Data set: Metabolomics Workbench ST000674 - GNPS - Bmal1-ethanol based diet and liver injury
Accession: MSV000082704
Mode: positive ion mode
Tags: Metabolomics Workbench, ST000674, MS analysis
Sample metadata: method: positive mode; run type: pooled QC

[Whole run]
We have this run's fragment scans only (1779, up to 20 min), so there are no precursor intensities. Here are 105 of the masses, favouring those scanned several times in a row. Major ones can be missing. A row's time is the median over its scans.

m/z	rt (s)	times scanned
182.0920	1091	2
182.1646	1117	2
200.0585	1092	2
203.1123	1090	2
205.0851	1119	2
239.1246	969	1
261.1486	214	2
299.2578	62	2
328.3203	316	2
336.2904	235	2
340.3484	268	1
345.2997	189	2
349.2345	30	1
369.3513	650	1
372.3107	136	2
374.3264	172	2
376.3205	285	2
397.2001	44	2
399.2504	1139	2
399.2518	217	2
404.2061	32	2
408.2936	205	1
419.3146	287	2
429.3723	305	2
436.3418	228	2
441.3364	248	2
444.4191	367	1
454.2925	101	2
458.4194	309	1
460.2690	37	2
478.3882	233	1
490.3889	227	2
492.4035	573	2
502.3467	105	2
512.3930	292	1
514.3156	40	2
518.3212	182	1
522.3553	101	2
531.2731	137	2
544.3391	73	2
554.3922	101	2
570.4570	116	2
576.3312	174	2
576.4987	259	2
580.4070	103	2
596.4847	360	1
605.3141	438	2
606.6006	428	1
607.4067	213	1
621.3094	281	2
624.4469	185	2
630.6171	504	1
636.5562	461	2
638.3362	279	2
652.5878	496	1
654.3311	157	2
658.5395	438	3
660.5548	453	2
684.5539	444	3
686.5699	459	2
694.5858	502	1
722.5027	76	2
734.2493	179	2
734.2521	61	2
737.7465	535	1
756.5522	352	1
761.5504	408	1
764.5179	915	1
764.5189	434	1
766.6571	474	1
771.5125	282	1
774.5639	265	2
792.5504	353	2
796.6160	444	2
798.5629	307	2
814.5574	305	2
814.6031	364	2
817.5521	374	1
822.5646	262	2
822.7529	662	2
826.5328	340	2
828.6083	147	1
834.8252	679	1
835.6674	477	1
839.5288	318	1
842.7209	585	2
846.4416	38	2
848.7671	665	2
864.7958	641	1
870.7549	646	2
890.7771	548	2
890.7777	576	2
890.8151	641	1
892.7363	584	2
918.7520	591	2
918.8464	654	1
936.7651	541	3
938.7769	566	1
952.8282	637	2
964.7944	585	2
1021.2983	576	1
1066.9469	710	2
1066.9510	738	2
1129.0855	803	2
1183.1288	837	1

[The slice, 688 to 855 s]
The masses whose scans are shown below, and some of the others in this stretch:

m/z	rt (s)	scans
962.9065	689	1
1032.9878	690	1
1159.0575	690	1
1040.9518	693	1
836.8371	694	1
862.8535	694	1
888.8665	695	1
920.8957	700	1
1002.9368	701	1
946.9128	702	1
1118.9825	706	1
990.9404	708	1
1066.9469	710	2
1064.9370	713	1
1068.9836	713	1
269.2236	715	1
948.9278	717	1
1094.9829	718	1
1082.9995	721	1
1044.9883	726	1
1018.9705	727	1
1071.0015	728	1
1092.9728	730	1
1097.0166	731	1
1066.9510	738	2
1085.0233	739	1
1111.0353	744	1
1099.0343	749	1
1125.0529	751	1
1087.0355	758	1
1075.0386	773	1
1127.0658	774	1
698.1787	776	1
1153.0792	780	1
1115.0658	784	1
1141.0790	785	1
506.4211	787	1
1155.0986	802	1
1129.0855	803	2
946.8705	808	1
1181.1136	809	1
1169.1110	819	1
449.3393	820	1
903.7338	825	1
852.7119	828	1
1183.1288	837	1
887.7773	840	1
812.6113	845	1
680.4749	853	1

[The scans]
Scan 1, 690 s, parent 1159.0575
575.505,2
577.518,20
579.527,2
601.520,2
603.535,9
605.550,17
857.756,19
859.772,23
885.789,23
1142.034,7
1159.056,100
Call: Ion C73H140NO8+, likely [M+NH4]+ of C73H136O8; structure open. Confidence 0.97. Likely class: Glycerolipids.
Peaks:
857.756: C55H101O6+
859.772: C55H103O6+
885.789: C57H105O6+
1142.034: C73H137O8+
1159.056: C73H140NO8+ precursor
Structure candidates for C73H136O8 [M+NH4]+, most likely first:
CCCCCCCCC=CCCCCCCCC(=O)OCC(COC(=O)CCCCCCCCCCCCCCC)OC(=O)CCCCCCCC(CCCCCCCCC)OC(=O)CCCCCCCC=CCCCCCCCC, p=0.09
CCCCCC=CCC=CCCCCCCCC(=O)OCC(COC(=O)CCCCCCCCCCCCCCCCC)OC(=O)CCCCCCCC(CCCCCCCCC)OC(=O)CCCCCCCCCCCCCCC, p=0.05
CCCCCC=CCC=CCCCCCCCC(=O)OC(COC(=O)CCCCCCCCCCCCCCCCC)COC(=O)CCCCCCCC(CCCCCCCCC)OC(=O)CCCCCCCCCCCCCCC (in silico), p=0.03
none of these, p=0.83

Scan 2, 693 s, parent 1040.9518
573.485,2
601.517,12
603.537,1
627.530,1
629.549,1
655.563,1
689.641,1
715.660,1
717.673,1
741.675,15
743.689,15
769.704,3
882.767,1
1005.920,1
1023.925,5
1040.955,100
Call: Tentative composition C67H126NO6+. Confidence 0.90.
Peaks:
573.485: C37H65O4+
601.517: C39H69O4+
603.537: C39H71O4+
629.549: C41H73O4+
655.563: C43H75O4+
689.641: C45H85O4+
715.660: C47H87O4+
717.673: C47H89O4+
741.675: C49H89O4+
743.689: C49H91O4+
769.704: C51H93O4+
1005.920: C67H121O5+
1040.955: C67H126NO6+ precursor

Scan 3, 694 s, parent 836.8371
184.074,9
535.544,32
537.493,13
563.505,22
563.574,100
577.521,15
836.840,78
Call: Tentative composition C54H110NO4+. Confidence 0.60.
Peaks:
535.544: C36H71O2+
563.574: C38H75O2+
836.840: C54H110NO4+ precursor

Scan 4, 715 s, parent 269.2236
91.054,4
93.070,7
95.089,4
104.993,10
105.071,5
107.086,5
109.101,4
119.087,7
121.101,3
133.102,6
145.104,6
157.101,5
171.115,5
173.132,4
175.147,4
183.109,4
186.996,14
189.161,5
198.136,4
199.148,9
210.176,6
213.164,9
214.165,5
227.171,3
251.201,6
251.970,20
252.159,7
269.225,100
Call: Small ions: 133.102 C10H13+, 121.101 C9H13+, 119.087 C9H11+, 109.101 C8H13+, 107.086 C8H11+, 105.071 C8H9+, 93.070 C7H9+, 91.054 C7H7+. Often a marker: 91.054 (benzyl or tropylium); isomers are possible. No formula scored well. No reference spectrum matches.

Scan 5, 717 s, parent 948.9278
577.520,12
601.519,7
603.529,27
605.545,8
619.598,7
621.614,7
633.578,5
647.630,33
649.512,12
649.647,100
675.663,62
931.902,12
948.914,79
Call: Mass differences fit NH3 to 931.902. No formula scored well. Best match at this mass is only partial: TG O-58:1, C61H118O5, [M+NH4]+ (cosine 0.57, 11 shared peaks).

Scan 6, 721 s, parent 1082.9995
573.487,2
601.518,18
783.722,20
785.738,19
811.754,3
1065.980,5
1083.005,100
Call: Tentative composition C70H132NO6+. Confidence 0.58.
Peaks:
601.518: C39H69O4+
783.722: C52H95O4+
785.738: C52H97O4+
811.754: C54H99O4+
1065.980: C70H129O6+
1083.005: C70H132NO6+ precursor

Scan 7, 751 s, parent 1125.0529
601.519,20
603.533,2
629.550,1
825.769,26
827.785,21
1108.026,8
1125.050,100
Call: Tentative composition C73H138NO6+.
Peaks:
629.550: C41H73O4+
825.769: C55H101O4+
827.785: C55H103O4+
1108.026: C73H135O6+
1125.050: C73H138NO6+ precursor

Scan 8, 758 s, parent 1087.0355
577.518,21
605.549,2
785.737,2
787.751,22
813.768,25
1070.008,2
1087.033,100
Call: Ion C70H136NO6+, likely [M+NH4]+ of C70H132O6; structure open. Confidence 0.83.
Peaks:
605.549: C39H73O4+
785.737: C52H97O4+
787.751: C52H99O4+
813.768: C54H101O4+
1070.008: C70H133O6+
1087.033: C70H136NO6+ precursor

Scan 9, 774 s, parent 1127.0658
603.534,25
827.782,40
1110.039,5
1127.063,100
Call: Tentative composition C73H140NO6+.
Peaks:
827.782: C55H103O4+
1110.039: C73H137O6+
1127.063: C73H140NO6+ precursor

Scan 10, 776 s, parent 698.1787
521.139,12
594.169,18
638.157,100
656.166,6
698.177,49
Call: Mass differences fit C2H4O2 to 638.157. Ranked ion formulas (unconfirmed): C26H36NO21+ 0.08. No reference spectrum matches.

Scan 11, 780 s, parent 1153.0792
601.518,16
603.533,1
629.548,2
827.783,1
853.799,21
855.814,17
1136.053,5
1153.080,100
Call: Tentative composition C75H142NO6+.
Peaks:
827.783: C55H103O4+
853.799: C57H105O4+
855.814: C57H107O4+
1136.053: C75H139O6+
1153.080: C75H142NO6+ precursor

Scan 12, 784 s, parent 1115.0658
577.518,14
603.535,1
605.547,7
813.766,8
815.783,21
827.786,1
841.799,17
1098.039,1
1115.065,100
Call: Ion C72H140NO6+, likely [M+NH4]+ of C72H136O6; structure open. Confidence 0.99.
Peaks:
813.766: C54H101O4+
815.783: C54H103O4+
827.786: C55H103O4+
841.799: C56H105O4+
1098.039: C72H137O6+
1115.065: C72H140NO6+ precursor

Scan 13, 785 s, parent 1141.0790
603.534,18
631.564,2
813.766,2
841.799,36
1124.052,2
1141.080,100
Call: Tentative composition C74H142NO6+.
Peaks:
631.564: C41H75O4+
813.766: C54H101O4+
841.799: C56H105O4+
1124.052: C74H139O6+
1141.080: C74H142NO6+ precursor

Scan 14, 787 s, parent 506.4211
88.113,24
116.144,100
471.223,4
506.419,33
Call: Ranked ion formulas (unconfirmed): C31H56NO4+ 0.50. If C31H56NO4+: assigned ions: 116.144 C7H18N+, 88.113 C5H14N+. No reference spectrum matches.

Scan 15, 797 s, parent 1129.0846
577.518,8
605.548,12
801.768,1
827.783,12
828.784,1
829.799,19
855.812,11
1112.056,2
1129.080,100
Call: Ion C73H142NO6+, likely [M+NH4]+ of C73H138O6; structure open. Confidence 0.99. Likely class: Glycerolipids.
Peaks:
801.768: C53H101O4+
827.783: C55H103O4+
829.799: C55H105O4+
1112.056: C73H139O6+
1129.080: C73H142NO6+ precursor

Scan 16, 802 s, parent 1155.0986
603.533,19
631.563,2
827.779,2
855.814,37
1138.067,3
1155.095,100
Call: Ion C75H144NO6+, likely [M+NH4]+ of C75H140O6; structure open. Confidence 0.97.
Peaks:
855.814: C57H107O4+
1138.067: C75H141O6+
1155.095: C75H144NO6+ precursor

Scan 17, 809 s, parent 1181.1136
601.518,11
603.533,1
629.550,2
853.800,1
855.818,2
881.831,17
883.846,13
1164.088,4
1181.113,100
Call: Tentative composition C77H146NO6+.
Peaks:
853.800: C57H105O4+
855.818: C57H107O4+
881.831: C59H109O4+
883.846: C59H111O4+
1164.088: C77H143O6+
1181.113: C77H146NO6+ precursor

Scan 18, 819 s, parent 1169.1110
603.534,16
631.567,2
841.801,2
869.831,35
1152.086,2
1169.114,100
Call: Ion C76H146NO6+, likely [M+NH4]+ of C76H142O6; structure open. Confidence 0.92.
Peaks:
841.801: C56H105O4+
869.831: C58H109O4+
1152.086: C76H143O6+
1169.114: C76H146NO6+ precursor

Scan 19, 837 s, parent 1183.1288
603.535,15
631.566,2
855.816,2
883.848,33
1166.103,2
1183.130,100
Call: Ion C77H148NO6+, likely [M+NH4]+ of C77H144O6; structure open. Confidence 1.00.
Peaks:
855.816: C57H107O4+
883.848: C59H111O4+
1166.103: C77H145O6+
1183.130: C77H148NO6+ precursor

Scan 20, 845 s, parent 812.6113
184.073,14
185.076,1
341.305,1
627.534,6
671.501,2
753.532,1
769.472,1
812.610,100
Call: phosphatidylcholine; PC 38:3; C46H86NO8P; [M+H]+.
Peaks:
184.073: C5H15NO4P+
341.305: C21H41O3+
627.534: C41H71O4+
671.501: C38H72O7P+
812.610: C46H87NO8P+ precursor

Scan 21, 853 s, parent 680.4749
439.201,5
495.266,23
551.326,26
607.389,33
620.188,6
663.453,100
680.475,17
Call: Likely Tris(2,4-di-tert-butylphenyl)phosphate, CC(C)(C)c1ccc(OP(=O)(Oc2ccc(C(C)(C)C)cc2C(C)(C)C)Oc2ccc(C(C)(C)C)cc2C(C)(C)C)c(C(C)(C)C)c1 or a close isomer (C42H63O4P, [M+NH4]+). Confidence 0.78.
Peaks:
439.201: C26H32O4P+
495.266: C30H40O4P+
607.389: C38H56O4P+
663.453: C42H64O4P+
680.475: C42H67NO4P+ precursor
Structure candidates for C42H63O4P [M+NH4]+, most likely first:
Tris(2,4-di-tert-butylphenyl)phosphate, CC(C)(C)c1ccc(OP(=O)(Oc2ccc(C(C)(C)C)cc2C(C)(C)C)Oc2ccc(C(C)(C)C)cc2C(C)(C)C)c(C(C)(C)C)c1, p=0.36
tris(3,5-ditert-butylphenyl) phosphate, CC(C)(C)c1cc(OP(=O)(Oc2cc(C(C)(C)C)cc(C(C)(C)C)c2)Oc2cc(C(C)(C)C)cc(C(C)(C)C)c2)cc(C(C)(C)C)c1, p=0.04
none of these, p=0.60

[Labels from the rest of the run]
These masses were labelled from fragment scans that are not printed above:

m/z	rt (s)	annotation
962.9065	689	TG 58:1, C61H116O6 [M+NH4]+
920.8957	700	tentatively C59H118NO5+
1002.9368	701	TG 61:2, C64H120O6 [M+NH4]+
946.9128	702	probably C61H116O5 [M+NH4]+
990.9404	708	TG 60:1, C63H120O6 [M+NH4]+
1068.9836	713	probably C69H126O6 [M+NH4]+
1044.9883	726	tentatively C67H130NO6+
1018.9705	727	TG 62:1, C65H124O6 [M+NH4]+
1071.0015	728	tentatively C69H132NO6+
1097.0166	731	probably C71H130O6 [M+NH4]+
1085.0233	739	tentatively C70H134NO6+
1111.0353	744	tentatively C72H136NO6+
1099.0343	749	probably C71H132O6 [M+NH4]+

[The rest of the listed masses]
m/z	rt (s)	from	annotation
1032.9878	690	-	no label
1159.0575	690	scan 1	probably C73H136O8 [M+NH4]+
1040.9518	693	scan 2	tentatively C67H126NO6+
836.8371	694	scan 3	tentatively C54H110NO4+
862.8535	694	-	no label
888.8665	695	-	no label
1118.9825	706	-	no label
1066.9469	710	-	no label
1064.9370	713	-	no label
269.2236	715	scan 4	no label
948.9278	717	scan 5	no label
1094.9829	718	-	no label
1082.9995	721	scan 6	tentatively C70H132NO6+
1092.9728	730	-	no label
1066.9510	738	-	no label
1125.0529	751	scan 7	tentatively C73H138NO6+
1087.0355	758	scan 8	probably C70H132O6 [M+NH4]+
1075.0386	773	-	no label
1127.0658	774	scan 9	tentatively C73H140NO6+
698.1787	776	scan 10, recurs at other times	no label (perhaps background, or a peak's tail)
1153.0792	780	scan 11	tentatively C75H142NO6+
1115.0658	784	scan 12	probably C72H136O6 [M+NH4]+
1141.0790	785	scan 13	tentatively C74H142NO6+
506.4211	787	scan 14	no label
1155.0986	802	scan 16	probably C75H140O6 [M+NH4]+
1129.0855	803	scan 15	probably C73H138O6 [M+NH4]+
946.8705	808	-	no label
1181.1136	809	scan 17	tentatively C77H146NO6+
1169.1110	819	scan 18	probably C76H142O6 [M+NH4]+
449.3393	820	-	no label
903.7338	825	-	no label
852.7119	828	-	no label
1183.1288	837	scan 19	probably C77H144O6 [M+NH4]+
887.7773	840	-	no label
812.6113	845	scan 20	PC 38:3, C46H86NO8P [M+H]+
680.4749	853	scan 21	likely Tris(2,4-di-tert-butylphenyl)phosphate or an isomer, C42H63O4P [M+NH4]+, usually a lab contaminant